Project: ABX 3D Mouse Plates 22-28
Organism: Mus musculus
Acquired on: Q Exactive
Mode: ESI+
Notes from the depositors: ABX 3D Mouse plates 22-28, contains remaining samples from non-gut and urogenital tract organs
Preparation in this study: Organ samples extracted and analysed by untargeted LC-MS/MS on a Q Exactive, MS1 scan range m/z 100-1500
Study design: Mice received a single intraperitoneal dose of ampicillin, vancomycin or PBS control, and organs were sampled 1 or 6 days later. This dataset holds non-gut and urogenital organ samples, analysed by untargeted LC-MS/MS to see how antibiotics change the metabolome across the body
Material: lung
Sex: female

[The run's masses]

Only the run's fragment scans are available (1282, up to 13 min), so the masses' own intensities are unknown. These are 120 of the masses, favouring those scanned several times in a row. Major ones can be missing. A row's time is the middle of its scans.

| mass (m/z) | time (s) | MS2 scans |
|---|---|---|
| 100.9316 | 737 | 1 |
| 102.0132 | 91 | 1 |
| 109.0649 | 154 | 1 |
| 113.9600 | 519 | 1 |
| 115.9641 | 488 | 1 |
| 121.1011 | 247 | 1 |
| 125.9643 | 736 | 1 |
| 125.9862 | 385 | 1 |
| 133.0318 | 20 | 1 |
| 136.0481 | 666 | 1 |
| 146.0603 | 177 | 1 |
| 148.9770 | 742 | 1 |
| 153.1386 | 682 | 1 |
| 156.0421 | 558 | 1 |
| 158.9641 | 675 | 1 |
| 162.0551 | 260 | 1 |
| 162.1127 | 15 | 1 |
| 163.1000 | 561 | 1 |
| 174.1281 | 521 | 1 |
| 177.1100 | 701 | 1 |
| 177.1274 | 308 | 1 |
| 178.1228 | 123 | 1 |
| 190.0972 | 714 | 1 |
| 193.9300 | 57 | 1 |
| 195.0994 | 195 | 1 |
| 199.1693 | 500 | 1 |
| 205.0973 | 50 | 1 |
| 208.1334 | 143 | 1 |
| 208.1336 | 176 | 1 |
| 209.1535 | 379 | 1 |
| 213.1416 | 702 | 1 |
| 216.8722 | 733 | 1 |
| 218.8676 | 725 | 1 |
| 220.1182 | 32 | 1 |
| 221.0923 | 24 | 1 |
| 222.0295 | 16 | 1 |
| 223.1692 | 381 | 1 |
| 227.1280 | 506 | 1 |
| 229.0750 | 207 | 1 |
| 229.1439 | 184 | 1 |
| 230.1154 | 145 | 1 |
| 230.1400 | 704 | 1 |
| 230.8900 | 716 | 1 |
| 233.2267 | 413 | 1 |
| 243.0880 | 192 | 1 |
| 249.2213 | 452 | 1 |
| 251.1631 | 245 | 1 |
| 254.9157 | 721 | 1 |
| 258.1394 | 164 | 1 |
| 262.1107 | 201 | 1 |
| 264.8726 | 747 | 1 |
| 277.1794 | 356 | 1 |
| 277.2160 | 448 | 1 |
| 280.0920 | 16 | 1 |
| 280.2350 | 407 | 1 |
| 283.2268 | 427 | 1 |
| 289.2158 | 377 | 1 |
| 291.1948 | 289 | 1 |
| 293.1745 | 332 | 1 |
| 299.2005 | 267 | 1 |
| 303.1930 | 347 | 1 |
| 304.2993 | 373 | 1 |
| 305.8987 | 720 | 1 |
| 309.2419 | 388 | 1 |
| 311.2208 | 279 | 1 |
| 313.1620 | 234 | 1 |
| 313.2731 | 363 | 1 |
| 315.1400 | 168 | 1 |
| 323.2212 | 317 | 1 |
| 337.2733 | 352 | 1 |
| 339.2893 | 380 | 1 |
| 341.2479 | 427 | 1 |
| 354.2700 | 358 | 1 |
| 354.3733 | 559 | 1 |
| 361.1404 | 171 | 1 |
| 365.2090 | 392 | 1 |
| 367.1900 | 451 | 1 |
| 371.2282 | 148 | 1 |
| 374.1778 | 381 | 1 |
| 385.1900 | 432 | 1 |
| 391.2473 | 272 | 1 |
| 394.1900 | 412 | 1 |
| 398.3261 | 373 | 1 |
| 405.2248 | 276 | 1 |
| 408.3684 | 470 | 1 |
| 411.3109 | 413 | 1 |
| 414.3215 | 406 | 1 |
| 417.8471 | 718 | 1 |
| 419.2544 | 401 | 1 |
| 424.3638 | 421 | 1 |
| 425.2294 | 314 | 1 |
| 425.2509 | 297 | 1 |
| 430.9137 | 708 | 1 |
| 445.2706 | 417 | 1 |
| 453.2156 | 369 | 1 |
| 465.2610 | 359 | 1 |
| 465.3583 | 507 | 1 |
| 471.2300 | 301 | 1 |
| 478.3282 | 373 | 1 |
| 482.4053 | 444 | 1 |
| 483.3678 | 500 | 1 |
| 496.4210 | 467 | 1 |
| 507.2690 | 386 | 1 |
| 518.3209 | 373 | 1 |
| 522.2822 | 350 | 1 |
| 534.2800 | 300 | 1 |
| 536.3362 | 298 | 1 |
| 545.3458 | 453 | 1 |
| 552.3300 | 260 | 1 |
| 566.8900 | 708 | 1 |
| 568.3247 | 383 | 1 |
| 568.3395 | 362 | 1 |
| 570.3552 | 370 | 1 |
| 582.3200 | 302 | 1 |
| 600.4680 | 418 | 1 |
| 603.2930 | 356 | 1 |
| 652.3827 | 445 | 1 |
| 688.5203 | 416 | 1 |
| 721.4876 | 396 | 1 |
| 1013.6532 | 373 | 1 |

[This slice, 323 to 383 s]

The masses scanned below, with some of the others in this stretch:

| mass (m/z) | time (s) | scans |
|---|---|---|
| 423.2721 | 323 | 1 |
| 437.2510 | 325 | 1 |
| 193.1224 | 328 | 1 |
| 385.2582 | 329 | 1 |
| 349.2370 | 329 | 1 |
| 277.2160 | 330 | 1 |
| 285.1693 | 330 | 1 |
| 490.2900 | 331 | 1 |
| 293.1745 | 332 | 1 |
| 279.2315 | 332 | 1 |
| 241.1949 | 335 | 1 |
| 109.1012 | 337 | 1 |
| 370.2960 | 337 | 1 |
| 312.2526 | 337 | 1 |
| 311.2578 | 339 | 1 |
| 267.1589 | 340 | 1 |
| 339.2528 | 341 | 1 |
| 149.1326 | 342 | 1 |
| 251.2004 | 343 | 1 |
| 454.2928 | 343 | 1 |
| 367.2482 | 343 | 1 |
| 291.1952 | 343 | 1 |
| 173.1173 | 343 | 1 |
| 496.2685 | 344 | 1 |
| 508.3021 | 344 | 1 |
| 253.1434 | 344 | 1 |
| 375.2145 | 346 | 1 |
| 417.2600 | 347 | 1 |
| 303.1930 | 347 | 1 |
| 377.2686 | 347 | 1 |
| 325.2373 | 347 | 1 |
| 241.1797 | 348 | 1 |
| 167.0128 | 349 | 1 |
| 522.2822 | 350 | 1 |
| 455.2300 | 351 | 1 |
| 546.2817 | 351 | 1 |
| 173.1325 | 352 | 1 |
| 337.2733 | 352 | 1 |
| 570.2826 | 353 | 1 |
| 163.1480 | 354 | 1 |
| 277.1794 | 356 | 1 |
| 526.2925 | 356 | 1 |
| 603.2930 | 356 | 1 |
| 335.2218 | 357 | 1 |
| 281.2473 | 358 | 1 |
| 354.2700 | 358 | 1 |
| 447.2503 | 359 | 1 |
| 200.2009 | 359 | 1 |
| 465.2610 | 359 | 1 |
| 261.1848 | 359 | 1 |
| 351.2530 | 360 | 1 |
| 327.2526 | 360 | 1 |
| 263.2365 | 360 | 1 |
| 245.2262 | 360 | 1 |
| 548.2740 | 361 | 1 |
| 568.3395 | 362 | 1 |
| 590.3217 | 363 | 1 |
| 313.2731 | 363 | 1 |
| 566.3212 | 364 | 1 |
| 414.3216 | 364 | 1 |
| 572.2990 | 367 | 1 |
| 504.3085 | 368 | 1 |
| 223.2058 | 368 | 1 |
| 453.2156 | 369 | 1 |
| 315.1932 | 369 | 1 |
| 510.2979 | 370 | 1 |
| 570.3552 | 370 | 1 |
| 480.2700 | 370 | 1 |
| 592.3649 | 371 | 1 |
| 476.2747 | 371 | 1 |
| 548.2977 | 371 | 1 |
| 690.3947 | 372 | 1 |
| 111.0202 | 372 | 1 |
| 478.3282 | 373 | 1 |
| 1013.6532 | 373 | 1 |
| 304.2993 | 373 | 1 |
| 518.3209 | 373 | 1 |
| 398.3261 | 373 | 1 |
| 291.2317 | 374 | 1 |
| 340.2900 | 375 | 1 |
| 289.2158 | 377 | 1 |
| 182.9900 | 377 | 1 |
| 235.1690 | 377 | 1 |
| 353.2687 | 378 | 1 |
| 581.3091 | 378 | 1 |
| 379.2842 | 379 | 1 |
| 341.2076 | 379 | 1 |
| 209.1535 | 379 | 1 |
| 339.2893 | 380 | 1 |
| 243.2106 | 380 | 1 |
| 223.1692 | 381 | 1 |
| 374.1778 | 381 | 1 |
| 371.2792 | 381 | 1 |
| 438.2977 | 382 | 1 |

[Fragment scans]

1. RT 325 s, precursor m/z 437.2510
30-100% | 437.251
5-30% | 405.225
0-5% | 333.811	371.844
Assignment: Best ion formula, uncertain: C22H38NaO7+. Estimated probability 0.89.
Peak formulas, by exact mass:
405.225 C21H34NaO6+
437.251 C22H38NaO7+ precursor

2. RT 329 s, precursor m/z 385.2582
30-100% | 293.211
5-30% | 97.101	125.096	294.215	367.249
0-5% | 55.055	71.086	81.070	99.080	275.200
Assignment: Tentatively the lipid MG 18:3;O2 (C21H36O6, [M+H]+). Estimated probability 0.59.
Peak formulas, by exact mass:
71.086 C5H11+
97.101 C7H13+
125.096 C8H13O+
293.211 C18H29O3+
367.249 C21H35O5+

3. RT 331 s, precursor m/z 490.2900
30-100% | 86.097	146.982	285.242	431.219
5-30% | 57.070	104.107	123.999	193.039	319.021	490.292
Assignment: Tentatively the lipid LPC 14:0 (C22H46NO7P, [M+Na]+). Estimated probability 0.66.
Peak formulas, by exact mass:
57.070 C4H9+
86.097 C5H12N+
104.107 C5H14NO+
146.982 C2H5NaO4P+
285.242 C17H33O3+
431.219 C19H37NaO7P+
490.292 C22H46NNaO7P+ precursor

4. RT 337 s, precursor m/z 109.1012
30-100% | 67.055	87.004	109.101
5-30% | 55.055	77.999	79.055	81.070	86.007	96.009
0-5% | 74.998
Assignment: Composition C8H13+; not identified further.

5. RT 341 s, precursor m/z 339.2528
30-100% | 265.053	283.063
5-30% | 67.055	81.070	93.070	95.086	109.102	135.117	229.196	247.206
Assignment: Composition C20H35O4+; not identified further. Much of the strong signal is not assigned to this ion.

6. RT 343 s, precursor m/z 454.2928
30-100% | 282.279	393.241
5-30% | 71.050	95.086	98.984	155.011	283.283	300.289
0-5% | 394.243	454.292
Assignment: Probably LPE 16:0, C21H44NO7P, as [M+H]+. Estimated probability 0.82.
Peak formulas, by exact mass:
71.050 C4H7O+
95.086 C7H11+
98.984 H4O4P+
155.011 C3H8O5P+
282.279 C18H36NO+
393.241 C19H38O6P+
454.292 C21H45NO7P+ precursor

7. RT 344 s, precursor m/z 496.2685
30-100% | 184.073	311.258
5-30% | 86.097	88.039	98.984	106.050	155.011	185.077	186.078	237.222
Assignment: Tentatively the lipid LPS 16:1 (C22H42NO9P, [M+H]+). Estimated probability 0.56.
Peak formulas, by exact mass:
86.097 C5H12N+
88.039 C3H6NO2+
98.984 H4O4P+
106.050 C3H8NO3+
155.011 C3H8O5P+
184.073 C5H15NO4P+
237.222 C16H29O+
311.258 C19H35O3+

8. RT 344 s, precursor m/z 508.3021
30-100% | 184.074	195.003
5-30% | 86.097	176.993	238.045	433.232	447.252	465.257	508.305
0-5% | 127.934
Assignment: Composition C24H47NO8P+; not identified further. This scan alone may not settle the call.

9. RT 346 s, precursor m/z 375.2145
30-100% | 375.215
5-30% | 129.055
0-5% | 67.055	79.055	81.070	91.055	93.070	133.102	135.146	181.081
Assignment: Best ion formula, uncertain: C20H32NaO5+. Estimated probability 0.72.
Peak formulas, by exact mass:
67.055 C5H7+
79.055 C6H7+
81.070 C6H9+
91.055 C7H7+
93.070 C7H9+
129.055 C6H9O3+
375.215 C20H32NaO5+ precursor

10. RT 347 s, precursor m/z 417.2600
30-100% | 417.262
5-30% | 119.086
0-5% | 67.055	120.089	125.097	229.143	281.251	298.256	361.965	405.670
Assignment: Best ion formula, uncertain: C23H38NaO5+. This scan alone may not settle the call. Estimated probability 0.79.
Peak formulas, by exact mass:
67.055 C5H7+
119.086 C9H11+
125.097 C8H13O+
229.143 C12H21O4+
417.262 C23H38NaO5+ precursor

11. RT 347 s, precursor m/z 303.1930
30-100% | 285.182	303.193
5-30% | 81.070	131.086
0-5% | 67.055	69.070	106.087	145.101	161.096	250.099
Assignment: Tentatively the lipid FA 17:3;O (C17H28O3, [M+Na]+). Estimated probability 0.53.
Peak formulas, by exact mass:
67.055 C5H7+
69.070 C5H9+
81.070 C6H9+
131.086 C10H11+
145.101 C11H13+
161.096 C11H13O+
285.182 C17H26NaO2+
303.193 C17H28NaO3+ precursor

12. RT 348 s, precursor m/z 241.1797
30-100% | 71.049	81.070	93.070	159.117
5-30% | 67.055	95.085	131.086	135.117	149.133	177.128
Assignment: C14H25O3+; most likely C14H24O3 as [M+H]+. No structure assigned. Estimated probability 0.85.
Ranked candidates for C14H24O3 [M+H]+:
methyl 12-methoxydodeca-9,11-dienoate, COC=CC=CCCCCCCCC(=O)OC 0.21
other 0.79
Peak formulas, by exact mass:
67.055 C5H7+
71.049 C4H7O+
81.070 C6H9+
93.070 C7H9+
95.085 C7H11+
131.086 C10H11+
135.117 C10H15+
149.133 C11H17+
159.117 C12H15+
177.128 C12H17O+

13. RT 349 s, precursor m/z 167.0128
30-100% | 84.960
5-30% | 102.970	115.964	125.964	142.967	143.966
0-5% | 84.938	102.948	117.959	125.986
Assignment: Reads as inorganic or metal-containing ion. Estimated probability 0.80.

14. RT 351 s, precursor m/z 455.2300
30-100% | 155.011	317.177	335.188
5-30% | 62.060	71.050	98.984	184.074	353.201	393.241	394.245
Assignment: Small ions: 71.050 C4H7O+, 62.060 C2H8NO+. Tentative formulas, best first: C27H32N2NaO3+ 0.15. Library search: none.

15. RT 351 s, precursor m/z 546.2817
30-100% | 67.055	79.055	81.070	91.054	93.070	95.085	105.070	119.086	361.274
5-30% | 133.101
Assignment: Tentatively the lipid LPS 20:4 (C26H44NO9P, [M+H]+). Estimated probability 0.54.
Peak formulas, by exact mass:
67.055 C5H7+
79.055 C6H7+
81.070 C6H9+
91.054 C7H7+
93.070 C7H9+
95.085 C7H11+
105.070 C8H9+
119.086 C9H11+
133.101 C10H13+
361.274 C23H37O3+

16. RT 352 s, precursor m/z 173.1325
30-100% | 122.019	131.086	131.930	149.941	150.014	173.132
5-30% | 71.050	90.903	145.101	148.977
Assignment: Best ion formula, uncertain: C13H17+. Much of the strong signal is not assigned to this ion.

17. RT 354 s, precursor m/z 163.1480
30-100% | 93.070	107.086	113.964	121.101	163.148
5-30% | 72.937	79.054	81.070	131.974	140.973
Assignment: Best ion formula, uncertain: C12H19+.

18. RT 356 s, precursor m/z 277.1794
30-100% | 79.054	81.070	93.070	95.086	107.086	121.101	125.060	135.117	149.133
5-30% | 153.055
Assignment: Composition C17H25O3+; not identified further. This scan alone may not settle the call. Estimated probability 0.94.
Peak formulas, by exact mass:
79.054 C6H7+
81.070 C6H9+
93.070 C7H9+
95.086 C7H11+
107.086 C8H11+
121.101 C9H13+
125.060 C7H9O2+
135.117 C10H15+
149.133 C11H17+
153.055 C8H9O3+

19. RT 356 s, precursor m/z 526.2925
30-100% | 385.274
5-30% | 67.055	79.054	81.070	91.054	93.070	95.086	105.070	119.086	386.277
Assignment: lysophosphatidylethanolamine; LPE 22:6; C27H44NO7P; [M+H]+. Double-bond position and branching are not determined.
Peak formulas, by exact mass:
67.055 C5H7+
79.054 C6H7+
81.070 C6H9+
91.054 C7H7+
93.070 C7H9+
95.086 C7H11+
105.070 C8H9+
119.086 C9H11+
385.274 C25H37O3+

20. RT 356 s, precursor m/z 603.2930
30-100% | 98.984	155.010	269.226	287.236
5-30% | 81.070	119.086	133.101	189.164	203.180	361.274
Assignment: Best ion formula, uncertain: C29H48O11P+. Estimated probability 0.69.
Peak formulas, by exact mass:
81.070 C6H9+
98.984 H4O4P+
119.086 C9H11+
133.101 C10H13+
155.010 C3H8O5P+
189.164 C14H21+
203.180 C15H23+
269.226 C20H29+
287.236 C20H31O+
361.274 C23H37O3+

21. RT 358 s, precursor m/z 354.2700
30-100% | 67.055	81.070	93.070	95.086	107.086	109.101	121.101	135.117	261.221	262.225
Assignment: Small ions: 135.117 C10H15+, 121.101 C9H13+, 109.101 C8H13+, 107.086 C8H11+, 95.086 C7H11+, 93.070 C7H9+, 81.070 C6H9+, 67.055 C5H7+. No formula scored well. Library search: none.

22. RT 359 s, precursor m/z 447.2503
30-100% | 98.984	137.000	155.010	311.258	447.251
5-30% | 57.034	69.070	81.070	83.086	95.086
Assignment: Best ion formula, uncertain: C22H40O7P+. This ion alone may not settle the call. Estimated probability 0.63.
Peak formulas, by exact mass:
57.034 C3H5O+
69.070 C5H9+
81.070 C6H9+
83.086 C6H11+
95.086 C7H11+
98.984 H4O4P+
137.000 C3H6O4P+
155.010 C3H8O5P+
311.258 C19H35O3+
447.251 C22H40O7P+ precursor

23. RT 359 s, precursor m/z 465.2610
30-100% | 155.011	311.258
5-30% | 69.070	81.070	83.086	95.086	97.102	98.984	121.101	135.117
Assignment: Tentatively the lipid LPG 16:1 (C22H43O9P, [M+H-H2O]+). Estimated probability 0.59.
Peak formulas, by exact mass:
69.070 C5H9+
81.070 C6H9+
83.086 C6H11+
95.086 C7H11+
97.102 C7H13+
98.984 H4O4P+
121.101 C9H13+
135.117 C10H15+
155.011 C3H8O5P+
311.258 C19H35O3+

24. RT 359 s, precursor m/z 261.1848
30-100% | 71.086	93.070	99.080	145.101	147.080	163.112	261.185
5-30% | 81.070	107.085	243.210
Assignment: Tentatively the lipid FA 17:4;O (C17H26O3, [M+H-H2O]+). Estimated probability 0.66.
Peak formulas, by exact mass:
71.086 C5H11+
81.070 C6H9+
93.070 C7H9+
99.080 C6H11O+
107.085 C8H11+
145.101 C11H13+
147.080 C10H11O+
163.112 C11H15O+
261.185 C17H25O2+ precursor

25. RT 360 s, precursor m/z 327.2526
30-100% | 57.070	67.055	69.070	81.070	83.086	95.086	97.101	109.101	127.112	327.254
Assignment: Tentatively the lipid MG 16:1;O (C19H36O5, [M+H-H2O]+). Estimated probability 0.55.
Peak formulas, by exact mass:
57.070 C4H9+
67.055 C5H7+
69.070 C5H9+
81.070 C6H9+
83.086 C6H11+
95.086 C7H11+
97.101 C7H13+
109.101 C8H13+
127.112 C8H15O+
327.254 C19H35O4+ precursor

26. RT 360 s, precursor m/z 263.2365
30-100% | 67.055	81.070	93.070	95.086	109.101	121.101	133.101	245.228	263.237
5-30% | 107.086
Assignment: Composition C18H31O+; not identified further. Estimated probability 1.00.
Peak formulas, by exact mass:
67.055 C5H7+
81.070 C6H9+
93.070 C7H9+
95.086 C7H11+
107.086 C8H11+
109.101 C8H13+
121.101 C9H13+
133.101 C10H13+
245.228 C18H29+
263.237 C18H31O+ precursor

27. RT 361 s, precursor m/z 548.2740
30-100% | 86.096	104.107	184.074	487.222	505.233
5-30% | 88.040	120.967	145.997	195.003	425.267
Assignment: Appears at about the same time as scan 19, and the two masses fit one molecule, C27H44NO7P, as [M+H]+ there and [M+Na]+ here. So this ion is probably C27H44NNaO7P+.
Peak formulas, by exact mass:
86.096 C5H12N+
88.040 C3H6NO2+
104.107 C5H14NO+
145.997 C2H6NNaO3P+
195.003 C3H9NaO6P+
487.222 C25H37NaO6P+
505.233 C25H39NaO7P+

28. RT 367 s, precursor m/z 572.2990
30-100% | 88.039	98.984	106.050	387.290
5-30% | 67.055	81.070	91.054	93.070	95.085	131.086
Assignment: Tentatively the lipid LPS 22:5 (C28H46NO9P, [M+H]+). Estimated probability 0.57.
Peak formulas, by exact mass:
67.055 C5H7+
81.070 C6H9+
88.039 C3H6NO2+
91.054 C7H7+
93.070 C7H9+
95.085 C7H11+
98.984 H4O4P+
106.050 C3H8NO3+
131.086 C10H11+
387.290 C25H39O3+

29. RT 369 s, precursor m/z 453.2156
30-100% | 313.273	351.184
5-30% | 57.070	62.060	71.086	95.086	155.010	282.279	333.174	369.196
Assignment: Small ions: 95.086 C7H11+, 71.086 C5H11+, 62.060 C2H8NO+, 57.070 C4H9+. No formula scored well. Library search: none.

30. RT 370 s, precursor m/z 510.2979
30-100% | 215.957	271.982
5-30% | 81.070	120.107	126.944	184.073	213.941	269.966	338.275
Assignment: Best ion formula, uncertain: C27H45NO6P+. This ion alone may not settle the call. Much of the strong signal is not assigned to this ion.

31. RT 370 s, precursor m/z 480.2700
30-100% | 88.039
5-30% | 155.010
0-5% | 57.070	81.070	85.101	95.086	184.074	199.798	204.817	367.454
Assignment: Best ion formula, uncertain: C22H43NO8P+. Estimated probability 0.59.
Peak formulas, by exact mass:
88.039 C3H6NO2+
155.010 C3H8O5P+

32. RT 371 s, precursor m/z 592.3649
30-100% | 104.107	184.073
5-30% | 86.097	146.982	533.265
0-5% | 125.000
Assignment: Small ions: 104.107 C5H14NO+, 86.097 C5H12N+. Commonly read as 104.107 (choline), though other structures fit. No formula scored well. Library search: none.

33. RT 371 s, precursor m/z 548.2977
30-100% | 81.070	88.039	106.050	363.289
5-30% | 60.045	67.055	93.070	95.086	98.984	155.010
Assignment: C26H47NO9P+; most likely C26H46NO9P as [M+H]+. No structure assigned. Estimated probability 0.83. Likely class: Glycerophospholipids.
Peak formulas, by exact mass:
60.045 C2H6NO+
67.055 C5H7+
81.070 C6H9+
88.039 C3H6NO2+
93.070 C7H9+
95.086 C7H11+
98.984 H4O4P+
106.050 C3H8NO3+
155.010 C3H8O5P+
363.289 C23H39O3+

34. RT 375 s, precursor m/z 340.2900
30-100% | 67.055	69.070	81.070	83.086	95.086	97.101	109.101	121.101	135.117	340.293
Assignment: Small ions: 135.117 C10H15+, 121.101 C9H13+, 109.101 C8H13+, 97.101 C7H13+, 95.086 C7H11+, 83.086 C6H11+, 81.070 C6H9+, 69.070 C5H9+, 67.055 C5H7+. No formula scored well. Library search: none.

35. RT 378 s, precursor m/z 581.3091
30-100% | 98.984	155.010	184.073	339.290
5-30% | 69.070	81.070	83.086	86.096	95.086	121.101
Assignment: Small ions: 121.101 C9H13+, 95.086 C7H11+, 86.096 C5H12N+, 83.086 C6H11+, 81.070 C6H9+, 69.070 C5H9+. No formula scored well. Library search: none.

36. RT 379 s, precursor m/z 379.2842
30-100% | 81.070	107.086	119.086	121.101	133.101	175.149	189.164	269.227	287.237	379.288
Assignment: C23H39O4+; most likely C23H38O4 as [M+H]+. No structure assigned. Estimated probability 0.97.
Peak formulas, by exact mass:
81.070 C6H9+
107.086 C8H11+
119.086 C9H11+
121.101 C9H13+
133.101 C10H13+
175.149 C13H19+
189.164 C14H21+
269.227 C20H29+
287.237 C20H31O+
379.288 C23H39O4+ precursor

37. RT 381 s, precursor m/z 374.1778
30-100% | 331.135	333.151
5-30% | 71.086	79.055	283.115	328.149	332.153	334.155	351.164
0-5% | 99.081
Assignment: Reads as metal adduct ion. Estimated probability 0.58.

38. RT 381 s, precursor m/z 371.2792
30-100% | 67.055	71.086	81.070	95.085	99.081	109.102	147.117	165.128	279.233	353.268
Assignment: Tentatively the lipid MG 18:2;O (C21H38O5, [M+H]+). Estimated probability 0.69.
Peak formulas, by exact mass:
67.055 C5H7+
71.086 C5H11+
81.070 C6H9+
95.085 C7H11+
99.081 C6H11O+
109.102 C8H13+
147.117 C11H15+
165.128 C11H17O+
279.233 C18H31O2+
353.268 C21H37O4+

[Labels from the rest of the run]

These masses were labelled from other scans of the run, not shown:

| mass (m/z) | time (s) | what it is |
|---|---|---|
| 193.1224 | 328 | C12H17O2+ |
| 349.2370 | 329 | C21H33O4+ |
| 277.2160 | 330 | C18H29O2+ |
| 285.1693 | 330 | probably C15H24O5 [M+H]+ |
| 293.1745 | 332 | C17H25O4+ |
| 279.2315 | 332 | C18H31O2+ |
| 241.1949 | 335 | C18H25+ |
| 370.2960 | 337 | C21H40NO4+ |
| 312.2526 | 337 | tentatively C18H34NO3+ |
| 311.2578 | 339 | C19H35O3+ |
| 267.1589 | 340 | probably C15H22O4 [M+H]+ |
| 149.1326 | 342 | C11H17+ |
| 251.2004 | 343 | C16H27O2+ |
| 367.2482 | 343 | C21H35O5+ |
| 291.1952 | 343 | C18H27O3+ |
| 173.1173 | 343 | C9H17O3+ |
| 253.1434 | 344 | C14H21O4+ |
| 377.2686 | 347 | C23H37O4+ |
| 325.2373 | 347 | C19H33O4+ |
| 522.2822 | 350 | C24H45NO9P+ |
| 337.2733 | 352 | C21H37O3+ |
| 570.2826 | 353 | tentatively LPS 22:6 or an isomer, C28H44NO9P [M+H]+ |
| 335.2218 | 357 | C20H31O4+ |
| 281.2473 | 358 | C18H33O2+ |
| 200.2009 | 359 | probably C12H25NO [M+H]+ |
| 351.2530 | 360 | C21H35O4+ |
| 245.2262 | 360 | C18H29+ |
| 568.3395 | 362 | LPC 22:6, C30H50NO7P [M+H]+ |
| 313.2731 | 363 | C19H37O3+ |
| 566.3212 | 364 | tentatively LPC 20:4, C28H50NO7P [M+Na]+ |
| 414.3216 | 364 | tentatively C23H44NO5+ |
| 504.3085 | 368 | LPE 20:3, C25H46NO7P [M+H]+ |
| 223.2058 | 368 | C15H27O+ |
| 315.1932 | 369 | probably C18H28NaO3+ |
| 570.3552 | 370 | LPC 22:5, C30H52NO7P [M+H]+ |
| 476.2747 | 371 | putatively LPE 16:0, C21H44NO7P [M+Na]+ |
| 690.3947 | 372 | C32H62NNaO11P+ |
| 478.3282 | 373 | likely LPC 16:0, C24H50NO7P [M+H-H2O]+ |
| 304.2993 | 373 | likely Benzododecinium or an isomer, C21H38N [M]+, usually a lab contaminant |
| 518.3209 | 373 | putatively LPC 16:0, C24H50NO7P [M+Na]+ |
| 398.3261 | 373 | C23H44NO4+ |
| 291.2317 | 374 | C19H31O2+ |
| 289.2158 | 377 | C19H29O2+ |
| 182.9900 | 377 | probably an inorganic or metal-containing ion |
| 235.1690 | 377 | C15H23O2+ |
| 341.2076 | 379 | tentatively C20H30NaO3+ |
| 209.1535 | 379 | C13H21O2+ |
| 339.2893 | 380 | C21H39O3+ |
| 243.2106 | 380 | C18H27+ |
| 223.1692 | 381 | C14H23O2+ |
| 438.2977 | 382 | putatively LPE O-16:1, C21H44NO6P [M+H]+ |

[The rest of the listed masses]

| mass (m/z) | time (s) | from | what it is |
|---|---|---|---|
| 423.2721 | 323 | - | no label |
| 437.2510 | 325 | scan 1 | tentatively C22H38NaO7+ |
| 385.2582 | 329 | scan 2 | tentatively MG 18:3;O2, C21H36O6 [M+H]+ |
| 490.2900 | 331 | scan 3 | tentatively LPC 14:0, C22H46NO7P [M+Na]+ |
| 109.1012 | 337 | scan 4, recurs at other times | probably C8H13+ (perhaps background, or a peak's tail) |
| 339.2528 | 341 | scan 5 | probably C20H35O4+ (the spectrum may be mixed) |
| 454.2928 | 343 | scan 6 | likely LPE 16:0, C21H44NO7P [M+H]+ |
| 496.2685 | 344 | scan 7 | tentatively LPS 16:1, C22H42NO9P [M+H]+ |
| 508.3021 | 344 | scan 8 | probably C24H47NO8P+ |
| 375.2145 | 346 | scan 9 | tentatively C20H32NaO5+ |
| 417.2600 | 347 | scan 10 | tentatively C23H38NaO5+ |
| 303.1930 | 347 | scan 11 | tentatively FA 17:3;O, C17H28O3 [M+Na]+ |
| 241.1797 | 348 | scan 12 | probably C14H24O3 [M+H]+ |
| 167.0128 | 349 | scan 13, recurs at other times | probably an inorganic or metal-containing ion (perhaps background, or a peak's tail) |
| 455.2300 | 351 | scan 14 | no label |
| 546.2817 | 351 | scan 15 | tentatively LPS 20:4, C26H44NO9P [M+H]+ |
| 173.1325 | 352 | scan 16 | tentatively C13H17+ (the spectrum may be mixed) |
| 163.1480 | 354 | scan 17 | tentatively C12H19+ |
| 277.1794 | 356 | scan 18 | probably C17H25O3+ |
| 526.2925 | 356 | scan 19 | LPE 22:6, C27H44NO7P [M+H]+ |
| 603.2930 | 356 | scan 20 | tentatively C29H48O11P+ |
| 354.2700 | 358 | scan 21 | no label |
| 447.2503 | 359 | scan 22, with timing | probably [M+H-2H2O]+ of the molecule that gives 465.2610 (tentatively LPG 16:1) |
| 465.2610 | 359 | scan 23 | tentatively LPG 16:1, C22H43O9P [M+H-H2O]+ |
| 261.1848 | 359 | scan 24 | tentatively FA 17:4;O, C17H26O3 [M+H-H2O]+ |
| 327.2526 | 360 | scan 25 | tentatively MG 16:1;O, C19H36O5 [M+H-H2O]+ |
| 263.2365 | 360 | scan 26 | C18H31O+ |
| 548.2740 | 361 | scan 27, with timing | probably [M+Na]+ of the molecule that gives 526.2925 (LPE 22:6) |
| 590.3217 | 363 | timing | probably [M+Na]+ of the molecule that gives 568.3395 (LPC 22:6) |
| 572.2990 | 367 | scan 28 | tentatively LPS 22:5, C28H46NO9P [M+H]+ |
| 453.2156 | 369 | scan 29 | no label |
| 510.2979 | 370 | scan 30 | tentatively C27H45NO6P+ (the spectrum may be mixed) |
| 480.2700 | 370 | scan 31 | tentatively C22H43NO8P+ |
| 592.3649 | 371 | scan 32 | no label |
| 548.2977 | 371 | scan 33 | probably C26H46NO9P [M+H]+ |
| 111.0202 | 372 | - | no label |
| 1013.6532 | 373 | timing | probably [2M+Na]+ of the molecule that gives 518.3209 (putatively LPC 16:0) |
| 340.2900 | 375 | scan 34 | no label |
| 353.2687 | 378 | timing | probably [M+H-H2O]+ of the molecule that gives 371.2792 (tentatively MG 18:2;O) |
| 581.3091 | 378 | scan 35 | no label |
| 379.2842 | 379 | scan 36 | probably C23H38O4 [M+H]+ |
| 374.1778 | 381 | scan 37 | probably a metal adduct ion |
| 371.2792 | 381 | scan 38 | tentatively MG 18:2;O, C21H38O5 [M+H]+ |

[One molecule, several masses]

- At 356 s, 2 masses probably come from one molecule, LPE 22:6 (C27H44NO7P): 526.2925 [M+H]+ and 548.2740 [M+Na]+.
- At 359 s, 2 masses probably come from one molecule, tentatively LPG 16:1 (C22H43O9P): 465.2610 [M+H-H2O]+ and 447.2503 [M+H-2H2O]+.
- At 362 s, 2 masses probably come from one molecule, LPC 22:6 (C30H50NO7P): 568.3395 [M+H]+ and 590.3217 [M+Na]+.
- At 373 s, 2 masses probably come from one molecule, putatively LPC 16:0 (C24H50NO7P): 518.3209 [M+Na]+ and 1013.6532 [2M+Na]+.
- At 381 s, 2 masses probably come from one molecule, tentatively MG 18:2;O (C21H38O5): 371.2792 [M+H]+ and 353.2687 [M+H-H2O]+.